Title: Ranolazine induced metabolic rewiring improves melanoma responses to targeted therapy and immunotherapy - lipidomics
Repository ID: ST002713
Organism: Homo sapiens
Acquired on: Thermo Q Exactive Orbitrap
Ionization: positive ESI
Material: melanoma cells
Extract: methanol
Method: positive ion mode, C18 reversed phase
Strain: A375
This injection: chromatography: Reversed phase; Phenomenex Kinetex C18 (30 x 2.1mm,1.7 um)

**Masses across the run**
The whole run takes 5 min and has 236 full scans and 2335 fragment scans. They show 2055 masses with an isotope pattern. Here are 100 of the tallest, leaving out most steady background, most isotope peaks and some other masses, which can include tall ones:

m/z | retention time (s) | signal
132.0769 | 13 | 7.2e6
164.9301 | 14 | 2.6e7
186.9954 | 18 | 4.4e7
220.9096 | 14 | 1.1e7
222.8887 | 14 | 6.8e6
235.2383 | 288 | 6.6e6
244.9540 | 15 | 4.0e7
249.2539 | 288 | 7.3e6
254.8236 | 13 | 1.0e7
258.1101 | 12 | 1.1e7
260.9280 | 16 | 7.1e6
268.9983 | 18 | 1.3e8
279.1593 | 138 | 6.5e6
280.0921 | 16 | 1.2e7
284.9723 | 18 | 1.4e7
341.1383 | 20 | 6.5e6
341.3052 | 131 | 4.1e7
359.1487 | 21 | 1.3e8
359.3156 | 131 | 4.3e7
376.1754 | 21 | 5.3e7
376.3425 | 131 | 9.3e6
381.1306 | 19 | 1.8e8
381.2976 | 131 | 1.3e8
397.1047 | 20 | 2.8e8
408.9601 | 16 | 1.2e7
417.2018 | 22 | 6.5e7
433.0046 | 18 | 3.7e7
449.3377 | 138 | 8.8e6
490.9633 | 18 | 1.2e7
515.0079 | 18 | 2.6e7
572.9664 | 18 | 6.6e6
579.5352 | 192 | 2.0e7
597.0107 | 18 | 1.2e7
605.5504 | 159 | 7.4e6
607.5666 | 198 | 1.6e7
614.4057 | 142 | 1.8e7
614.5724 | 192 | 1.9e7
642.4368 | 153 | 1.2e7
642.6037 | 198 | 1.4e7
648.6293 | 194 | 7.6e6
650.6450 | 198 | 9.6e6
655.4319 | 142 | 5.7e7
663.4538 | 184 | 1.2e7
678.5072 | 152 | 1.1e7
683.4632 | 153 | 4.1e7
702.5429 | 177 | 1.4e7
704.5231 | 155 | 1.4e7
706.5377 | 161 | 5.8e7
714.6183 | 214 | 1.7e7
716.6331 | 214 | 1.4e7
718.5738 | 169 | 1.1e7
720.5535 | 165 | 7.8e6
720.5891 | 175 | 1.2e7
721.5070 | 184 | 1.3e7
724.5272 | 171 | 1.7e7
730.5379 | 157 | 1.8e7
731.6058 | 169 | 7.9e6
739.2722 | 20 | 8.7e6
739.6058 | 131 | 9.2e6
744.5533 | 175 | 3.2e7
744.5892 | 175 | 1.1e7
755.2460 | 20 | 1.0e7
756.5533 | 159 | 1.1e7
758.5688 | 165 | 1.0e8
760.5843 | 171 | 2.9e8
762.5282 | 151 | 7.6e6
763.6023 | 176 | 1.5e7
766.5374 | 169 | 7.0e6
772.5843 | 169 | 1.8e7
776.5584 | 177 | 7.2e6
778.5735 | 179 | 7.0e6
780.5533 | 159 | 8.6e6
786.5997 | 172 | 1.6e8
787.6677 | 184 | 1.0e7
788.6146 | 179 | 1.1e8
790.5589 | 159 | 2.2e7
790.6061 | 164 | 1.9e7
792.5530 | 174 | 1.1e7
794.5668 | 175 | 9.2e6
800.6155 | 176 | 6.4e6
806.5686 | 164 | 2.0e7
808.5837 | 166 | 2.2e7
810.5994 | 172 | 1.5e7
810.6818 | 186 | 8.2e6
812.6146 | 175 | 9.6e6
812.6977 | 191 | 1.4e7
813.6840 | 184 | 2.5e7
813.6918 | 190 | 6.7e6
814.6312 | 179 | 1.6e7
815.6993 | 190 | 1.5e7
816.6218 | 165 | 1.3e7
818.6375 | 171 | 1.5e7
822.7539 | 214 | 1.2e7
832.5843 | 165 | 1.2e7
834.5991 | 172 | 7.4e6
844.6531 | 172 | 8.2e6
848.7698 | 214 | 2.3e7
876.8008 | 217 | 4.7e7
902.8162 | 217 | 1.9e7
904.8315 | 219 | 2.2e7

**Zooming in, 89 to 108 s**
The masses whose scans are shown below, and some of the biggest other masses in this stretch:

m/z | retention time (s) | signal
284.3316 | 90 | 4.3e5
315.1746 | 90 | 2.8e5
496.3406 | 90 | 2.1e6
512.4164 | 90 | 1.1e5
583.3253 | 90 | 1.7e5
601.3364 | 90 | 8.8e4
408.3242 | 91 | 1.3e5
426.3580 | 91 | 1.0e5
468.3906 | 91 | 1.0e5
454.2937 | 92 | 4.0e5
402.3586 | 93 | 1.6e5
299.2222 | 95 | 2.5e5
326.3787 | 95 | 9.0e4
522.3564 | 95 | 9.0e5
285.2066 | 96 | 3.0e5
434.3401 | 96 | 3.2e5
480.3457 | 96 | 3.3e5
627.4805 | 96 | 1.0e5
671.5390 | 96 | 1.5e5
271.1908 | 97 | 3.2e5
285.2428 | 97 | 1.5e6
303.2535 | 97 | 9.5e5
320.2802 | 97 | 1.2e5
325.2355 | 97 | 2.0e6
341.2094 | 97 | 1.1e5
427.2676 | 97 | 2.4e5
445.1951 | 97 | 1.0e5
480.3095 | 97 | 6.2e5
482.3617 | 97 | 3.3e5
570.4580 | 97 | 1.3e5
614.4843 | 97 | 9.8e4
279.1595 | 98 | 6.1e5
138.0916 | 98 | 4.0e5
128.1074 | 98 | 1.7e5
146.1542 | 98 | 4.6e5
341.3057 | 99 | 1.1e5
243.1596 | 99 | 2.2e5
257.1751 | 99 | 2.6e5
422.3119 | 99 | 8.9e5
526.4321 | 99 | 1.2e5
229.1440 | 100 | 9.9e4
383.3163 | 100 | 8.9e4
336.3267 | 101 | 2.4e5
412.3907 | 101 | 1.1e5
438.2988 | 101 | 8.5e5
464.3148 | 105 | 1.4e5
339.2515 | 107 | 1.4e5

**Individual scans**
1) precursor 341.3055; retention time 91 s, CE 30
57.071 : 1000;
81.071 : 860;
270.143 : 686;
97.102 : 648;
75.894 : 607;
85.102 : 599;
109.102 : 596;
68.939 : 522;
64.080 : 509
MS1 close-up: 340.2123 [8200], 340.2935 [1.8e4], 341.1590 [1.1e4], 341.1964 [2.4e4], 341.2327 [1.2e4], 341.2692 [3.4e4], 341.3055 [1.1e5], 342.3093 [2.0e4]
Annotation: Composition C21H41O3+; not identified further. Confidence 0.99. Likely class: Glycerolipids. The spectrum may be mixed.

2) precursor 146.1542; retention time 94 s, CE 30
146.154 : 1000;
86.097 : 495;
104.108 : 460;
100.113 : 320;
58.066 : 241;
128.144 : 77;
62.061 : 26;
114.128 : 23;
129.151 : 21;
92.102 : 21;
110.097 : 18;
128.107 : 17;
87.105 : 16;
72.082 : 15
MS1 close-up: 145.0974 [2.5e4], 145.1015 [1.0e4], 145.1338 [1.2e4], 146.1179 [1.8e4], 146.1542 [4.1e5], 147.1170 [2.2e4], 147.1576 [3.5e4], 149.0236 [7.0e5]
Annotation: C8H20NO+; most likely C8H19NO as [M+H]+. No structure assigned. Confidence 0.90.
Chance of each structure for C8H19NO [M+H]+:
N-ethyl-N-propylpropan-1-amine oxide, CCC[N+]([O-])(CC)CCC: 0.31
CCCC[N+](C)([O-])CCC (in silico): 0.06
none of these: 0.63

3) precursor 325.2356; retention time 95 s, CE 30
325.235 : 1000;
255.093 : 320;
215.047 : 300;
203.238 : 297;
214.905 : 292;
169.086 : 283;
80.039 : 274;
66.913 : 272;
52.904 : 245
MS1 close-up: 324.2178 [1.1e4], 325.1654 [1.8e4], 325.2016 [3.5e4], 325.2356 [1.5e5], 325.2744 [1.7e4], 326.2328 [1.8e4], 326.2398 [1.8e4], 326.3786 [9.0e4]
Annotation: Composition C17H34NaO4+; not identified further. Another ion of the same compound would help confirm this. Some main peaks are unassigned, so the spectrum may be mixed.

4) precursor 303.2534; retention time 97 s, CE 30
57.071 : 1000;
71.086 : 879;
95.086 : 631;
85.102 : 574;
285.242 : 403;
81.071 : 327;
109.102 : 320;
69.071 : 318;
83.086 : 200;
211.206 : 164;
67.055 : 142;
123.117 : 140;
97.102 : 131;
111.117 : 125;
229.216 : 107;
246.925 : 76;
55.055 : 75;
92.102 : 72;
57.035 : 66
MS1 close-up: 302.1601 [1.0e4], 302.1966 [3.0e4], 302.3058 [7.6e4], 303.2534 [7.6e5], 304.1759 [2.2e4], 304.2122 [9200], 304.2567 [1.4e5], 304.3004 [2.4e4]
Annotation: Comes out with scan 3, and together they fit one molecule, C17H34O4, as [M+Na]+ there and [M+H]+ here. Lipid MG 14:0 (C17H34O4, [M+H]+), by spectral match. The spectrum gives chain length, not branching or attachment site. Class: monoacylglycerol.

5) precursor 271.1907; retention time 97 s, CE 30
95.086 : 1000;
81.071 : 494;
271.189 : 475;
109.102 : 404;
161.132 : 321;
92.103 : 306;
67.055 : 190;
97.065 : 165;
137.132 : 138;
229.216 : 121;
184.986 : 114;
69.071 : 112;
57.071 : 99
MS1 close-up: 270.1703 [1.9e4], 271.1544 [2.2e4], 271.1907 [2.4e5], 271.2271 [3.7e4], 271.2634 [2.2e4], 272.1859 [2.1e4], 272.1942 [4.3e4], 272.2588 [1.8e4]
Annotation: Composition C15H27O4+; not identified further. Confidence 0.99.

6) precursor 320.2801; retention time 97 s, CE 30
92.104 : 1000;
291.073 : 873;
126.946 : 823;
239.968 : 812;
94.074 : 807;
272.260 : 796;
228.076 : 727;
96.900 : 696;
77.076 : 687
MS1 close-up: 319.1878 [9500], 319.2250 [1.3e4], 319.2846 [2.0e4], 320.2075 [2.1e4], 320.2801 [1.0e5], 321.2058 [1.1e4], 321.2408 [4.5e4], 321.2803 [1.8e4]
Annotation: Appears at about the same time as scan 3, and together they fit one molecule, C17H34O4, as [M+Na]+ there and [M+NH4]+ here. That would make the ion C17H38NO4+.

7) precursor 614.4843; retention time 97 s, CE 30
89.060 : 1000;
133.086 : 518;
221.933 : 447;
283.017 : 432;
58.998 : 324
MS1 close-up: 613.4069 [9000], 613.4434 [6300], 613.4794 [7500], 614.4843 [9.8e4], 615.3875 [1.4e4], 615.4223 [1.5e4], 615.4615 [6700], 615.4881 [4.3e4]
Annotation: Tentatively CCCCCCCCCCCCCOCCOCCOCCOCCOCCOCCOCCOCCOCCO or a related isomer (C31H64O10, [M+NH4]+). Confidence 0.51.
Chance of each structure for C31H64O10 [M+NH4]+:
CCCCCCCCCCCCCOCCOCCOCCOCCOCCOCCOCCOCCOCCO: 0.37
none of these: 0.63

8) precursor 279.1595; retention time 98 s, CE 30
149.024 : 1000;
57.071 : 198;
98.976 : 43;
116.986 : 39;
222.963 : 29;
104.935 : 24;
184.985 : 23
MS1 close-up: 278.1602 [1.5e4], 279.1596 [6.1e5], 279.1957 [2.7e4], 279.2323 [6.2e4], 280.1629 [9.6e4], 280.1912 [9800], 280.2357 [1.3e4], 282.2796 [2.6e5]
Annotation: Tentatively MEHP, CCCCC(CC)COC(=O)c1ccccc1C(=O)O (C16H22O4, [M+H]+). Confidence 0.54. Likely class: Benzene and substituted derivatives.
Chance of each structure for C16H22O4 [M+H]+:
MEHP, CCCCC(CC)COC(=O)c1ccccc1C(=O)O: 0.54
Dibutyl phthalate, CCCCOC(=O)c1ccccc1C(=O)OCCCC: 0.08
Octyl hydrogen phthalate, CCCCCCCCOC(=O)c1ccccc1C(=O)O: 0.06
Diisobutyl phthalate, CC(C)COC(=O)c1ccccc1C(=O)OCC(C)C: 0.04
none of these: 0.28

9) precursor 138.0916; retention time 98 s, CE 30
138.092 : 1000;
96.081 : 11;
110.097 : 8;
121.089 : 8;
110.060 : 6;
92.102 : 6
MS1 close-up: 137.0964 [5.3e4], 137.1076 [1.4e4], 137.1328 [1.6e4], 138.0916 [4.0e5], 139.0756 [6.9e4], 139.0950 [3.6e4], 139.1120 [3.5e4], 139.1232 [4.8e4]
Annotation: Composition C8H12NO+; not identified further. Confidence 0.95.
Chance of each structure for C8H11NO [M+H]+:
7-ethenyl-4-azaspiro[2.4]heptan-5-one, C=CC1CC(=O)NC12CC2: 0.37
3-piperidin-1-ylprop-2-ynal, O=CC#CN1CCCCC1: 0.05
4,5-dimethyl-1,3-dihydroazepin-2-one, CC1=C(C)CC(=O)NC=C1: 0.05
none of these: 0.53

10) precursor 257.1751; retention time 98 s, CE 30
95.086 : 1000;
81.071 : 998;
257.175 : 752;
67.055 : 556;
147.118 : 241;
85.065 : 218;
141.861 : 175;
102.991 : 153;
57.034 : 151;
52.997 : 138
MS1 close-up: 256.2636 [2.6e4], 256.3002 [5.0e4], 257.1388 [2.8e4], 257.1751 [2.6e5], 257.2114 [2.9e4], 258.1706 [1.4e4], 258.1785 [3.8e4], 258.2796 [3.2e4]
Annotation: Best ion formula, uncertain: C14H25O4+. Confidence 0.66.

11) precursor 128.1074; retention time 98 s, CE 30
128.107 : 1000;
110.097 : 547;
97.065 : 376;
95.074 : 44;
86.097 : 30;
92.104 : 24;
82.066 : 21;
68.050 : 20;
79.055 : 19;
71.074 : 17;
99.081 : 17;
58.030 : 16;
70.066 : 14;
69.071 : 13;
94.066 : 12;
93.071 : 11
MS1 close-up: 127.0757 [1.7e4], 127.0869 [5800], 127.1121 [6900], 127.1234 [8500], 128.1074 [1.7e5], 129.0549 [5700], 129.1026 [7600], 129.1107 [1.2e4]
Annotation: C7H14NO+; most likely C7H13NO as [M+H]+. No structure assigned. Confidence 0.91.
Chance of each structure for C7H13NO [M+H]+:
5-methyliminohexan-2-one, CN=C(C)CCC(C)=O: 0.21
none of these: 0.79

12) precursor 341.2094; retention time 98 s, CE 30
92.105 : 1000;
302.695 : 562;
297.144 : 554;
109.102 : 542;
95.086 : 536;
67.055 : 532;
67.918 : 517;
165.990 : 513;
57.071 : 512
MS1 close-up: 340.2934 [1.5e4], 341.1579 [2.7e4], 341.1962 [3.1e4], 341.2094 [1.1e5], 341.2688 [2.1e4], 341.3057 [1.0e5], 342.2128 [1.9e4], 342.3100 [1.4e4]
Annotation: Appears at about the same time as scan 4, and together they fit one molecule, C17H34O4, as [M+H]+ there and [M+K]+ here. So this ion is probably C17H34KO4+.

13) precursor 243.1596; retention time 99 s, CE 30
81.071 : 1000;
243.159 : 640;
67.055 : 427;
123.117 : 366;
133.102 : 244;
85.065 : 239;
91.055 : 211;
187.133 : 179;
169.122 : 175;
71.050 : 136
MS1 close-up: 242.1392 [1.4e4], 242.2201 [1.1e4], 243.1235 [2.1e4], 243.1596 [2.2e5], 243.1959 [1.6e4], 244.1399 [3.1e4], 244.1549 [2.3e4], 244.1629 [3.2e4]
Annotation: Composition C13H23O4+; not identified further. Confidence 1.00.
Chance of each structure for C13H22O4 [M+H]+:
O=C(CCCCCCCC1CO1)OCC1CO1 (in silico): 0.08
none of these: 0.92

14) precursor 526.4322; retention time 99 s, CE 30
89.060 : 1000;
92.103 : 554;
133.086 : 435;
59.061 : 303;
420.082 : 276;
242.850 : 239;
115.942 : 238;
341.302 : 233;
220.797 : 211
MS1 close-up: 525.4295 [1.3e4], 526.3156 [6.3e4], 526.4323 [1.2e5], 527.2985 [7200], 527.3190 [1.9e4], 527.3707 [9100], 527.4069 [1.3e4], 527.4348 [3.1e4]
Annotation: Best ion formula, uncertain: C27H60NO8+. Some main peaks are unassigned, so the spectrum may be mixed.

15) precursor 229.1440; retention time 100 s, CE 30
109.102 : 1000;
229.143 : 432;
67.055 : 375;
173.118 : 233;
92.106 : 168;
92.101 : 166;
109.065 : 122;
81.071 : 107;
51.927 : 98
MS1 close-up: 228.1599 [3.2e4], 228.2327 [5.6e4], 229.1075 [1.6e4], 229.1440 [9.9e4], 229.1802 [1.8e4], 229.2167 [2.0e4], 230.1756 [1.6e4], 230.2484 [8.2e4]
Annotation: C12H21O4+; most likely C12H20O4 as [M+H]+. No structure assigned. Confidence 0.93.

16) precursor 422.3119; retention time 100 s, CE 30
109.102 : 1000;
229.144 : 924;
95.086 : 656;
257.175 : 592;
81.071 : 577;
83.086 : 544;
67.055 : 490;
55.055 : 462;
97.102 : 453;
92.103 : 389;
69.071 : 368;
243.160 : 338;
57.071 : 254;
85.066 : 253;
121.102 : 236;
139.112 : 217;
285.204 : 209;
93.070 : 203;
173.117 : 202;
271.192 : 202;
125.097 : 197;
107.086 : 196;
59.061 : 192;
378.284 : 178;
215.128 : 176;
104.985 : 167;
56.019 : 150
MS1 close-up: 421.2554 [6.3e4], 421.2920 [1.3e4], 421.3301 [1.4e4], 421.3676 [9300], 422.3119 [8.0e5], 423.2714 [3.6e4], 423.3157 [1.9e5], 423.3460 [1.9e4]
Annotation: Best ion formula, uncertain: C21H44NO7+. This spectrum alone may not be enough to confirm it. Confidence 0.58.

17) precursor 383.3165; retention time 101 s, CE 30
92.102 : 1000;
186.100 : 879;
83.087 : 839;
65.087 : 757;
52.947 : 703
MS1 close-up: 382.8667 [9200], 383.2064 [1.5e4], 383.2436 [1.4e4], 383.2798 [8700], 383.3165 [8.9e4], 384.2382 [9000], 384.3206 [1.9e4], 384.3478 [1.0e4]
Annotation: Best ion formula, uncertain: C23H43O4+. Another ion of the same compound would help confirm this. Some main peaks are unassigned, so the spectrum may be mixed.

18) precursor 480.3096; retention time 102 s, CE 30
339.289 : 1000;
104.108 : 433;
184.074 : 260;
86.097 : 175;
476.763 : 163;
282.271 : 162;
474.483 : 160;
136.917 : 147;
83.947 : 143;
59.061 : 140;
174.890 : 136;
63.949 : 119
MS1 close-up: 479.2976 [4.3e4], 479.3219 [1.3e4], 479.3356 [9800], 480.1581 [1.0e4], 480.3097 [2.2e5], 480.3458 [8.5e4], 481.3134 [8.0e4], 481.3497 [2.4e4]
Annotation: Composition C23H47NO7P+; not identified further.

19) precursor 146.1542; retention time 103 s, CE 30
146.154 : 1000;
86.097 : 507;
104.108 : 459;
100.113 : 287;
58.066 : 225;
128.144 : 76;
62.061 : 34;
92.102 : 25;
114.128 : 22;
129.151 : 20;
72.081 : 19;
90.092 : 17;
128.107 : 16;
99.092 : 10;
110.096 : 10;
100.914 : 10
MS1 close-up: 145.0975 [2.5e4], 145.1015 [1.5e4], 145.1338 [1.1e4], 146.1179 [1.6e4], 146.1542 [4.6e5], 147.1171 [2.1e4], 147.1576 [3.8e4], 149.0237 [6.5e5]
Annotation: C8H20NO+; most likely C8H19NO as [M+H]+. No structure assigned. Confidence 0.90. Likely class: Organonitrogen compounds.
Chance of each structure for C8H19NO [M+H]+:
N-ethyl-N-propylpropan-1-amine oxide, CCC[N+]([O-])(CC)CCC: 0.31
CCCC[N+](C)([O-])CCC (in silico): 0.06
none of these: 0.63

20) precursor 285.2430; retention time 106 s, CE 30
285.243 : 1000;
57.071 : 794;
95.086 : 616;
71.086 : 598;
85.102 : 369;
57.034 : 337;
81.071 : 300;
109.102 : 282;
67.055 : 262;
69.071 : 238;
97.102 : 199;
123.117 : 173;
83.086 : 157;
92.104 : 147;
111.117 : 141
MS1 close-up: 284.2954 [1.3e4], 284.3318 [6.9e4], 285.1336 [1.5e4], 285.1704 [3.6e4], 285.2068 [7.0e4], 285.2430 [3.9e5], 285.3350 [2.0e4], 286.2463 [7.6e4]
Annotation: Appears at about the same time as scan 4, and together they fit one molecule, C17H34O4, as [M+H]+ there and [M+H-H2O]+ here. The ion is then C17H33O3+.

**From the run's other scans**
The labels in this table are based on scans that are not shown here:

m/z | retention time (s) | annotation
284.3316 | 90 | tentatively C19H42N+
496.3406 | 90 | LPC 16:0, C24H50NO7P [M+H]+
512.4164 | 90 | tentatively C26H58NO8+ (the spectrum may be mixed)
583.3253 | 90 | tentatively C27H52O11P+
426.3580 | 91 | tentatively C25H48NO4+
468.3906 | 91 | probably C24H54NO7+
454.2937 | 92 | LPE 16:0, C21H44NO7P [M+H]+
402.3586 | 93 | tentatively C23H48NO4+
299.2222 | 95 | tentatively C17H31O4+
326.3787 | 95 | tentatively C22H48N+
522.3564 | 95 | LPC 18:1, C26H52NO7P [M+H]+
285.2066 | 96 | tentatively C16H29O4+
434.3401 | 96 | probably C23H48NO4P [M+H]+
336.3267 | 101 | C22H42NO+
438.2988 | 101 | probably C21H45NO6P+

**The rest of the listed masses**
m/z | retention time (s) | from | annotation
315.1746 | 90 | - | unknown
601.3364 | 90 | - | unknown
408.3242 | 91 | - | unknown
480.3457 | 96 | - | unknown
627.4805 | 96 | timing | probably [2M+Na]+ of the molecule that gives 303.2535 (putatively MG 14:0)
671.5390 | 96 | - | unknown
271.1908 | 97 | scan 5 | C15H27O4+
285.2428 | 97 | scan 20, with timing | probably [M+H-H2O]+ of the molecule that gives 303.2535 (putatively MG 14:0)
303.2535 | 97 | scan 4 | putatively MG 14:0, C17H34O4 [M+H]+
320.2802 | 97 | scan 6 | tentatively C17H38NO4+ (the spectrum may be mixed)
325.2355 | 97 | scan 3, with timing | probably [M+Na]+ of the molecule that gives 303.2535 (putatively MG 14:0)
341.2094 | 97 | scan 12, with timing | probably [M+K]+ of the molecule that gives 303.2535 (putatively MG 14:0)
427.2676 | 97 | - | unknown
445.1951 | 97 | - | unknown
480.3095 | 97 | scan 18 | probably C23H47NO7P+
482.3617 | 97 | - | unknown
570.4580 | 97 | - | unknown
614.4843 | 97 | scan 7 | tentatively CCCCCCCCCCCCCOCCOCCOCCOCCOCCOCCOCCOCCOCCO or an isomer, C31H64O10 [M+NH4]+, usually a lab contaminant
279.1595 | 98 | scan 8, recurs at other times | tentatively MEHP, C16H22O4 [M+H]+, usually a lab contaminant (perhaps background, or a peak's tail)
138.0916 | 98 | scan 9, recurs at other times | C8H12NO+ (perhaps background, or a peak's tail)
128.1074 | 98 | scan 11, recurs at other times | probably C7H13NO [M+H]+ (perhaps background, or a peak's tail)
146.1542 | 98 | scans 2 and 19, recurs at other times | probably C8H19NO [M+H]+ (perhaps background, or a peak's tail)
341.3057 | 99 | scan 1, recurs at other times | C21H41O3+ (the spectrum may be mixed) (perhaps background, or a peak's tail)
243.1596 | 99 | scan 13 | C13H23O4+
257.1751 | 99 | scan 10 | tentatively C14H25O4+
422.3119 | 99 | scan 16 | tentatively C21H44NO7+
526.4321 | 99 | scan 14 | tentatively C27H60NO8+ (the spectrum may be mixed)
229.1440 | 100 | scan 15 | probably C12H20O4 [M+H]+
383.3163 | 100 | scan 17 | tentatively C23H43O4+ (the spectrum may be mixed)
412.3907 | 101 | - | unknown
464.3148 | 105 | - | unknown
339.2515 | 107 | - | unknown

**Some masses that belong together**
- At 97 s, 5 masses probably come from one molecule, putatively MG 14:0 (C17H34O4): 303.2535 [M+H]+, 325.2355 [M+Na]+, 341.2094 [M+K]+, 285.2428 [M+H-H2O]+ and 627.4805 [2M+Na]+.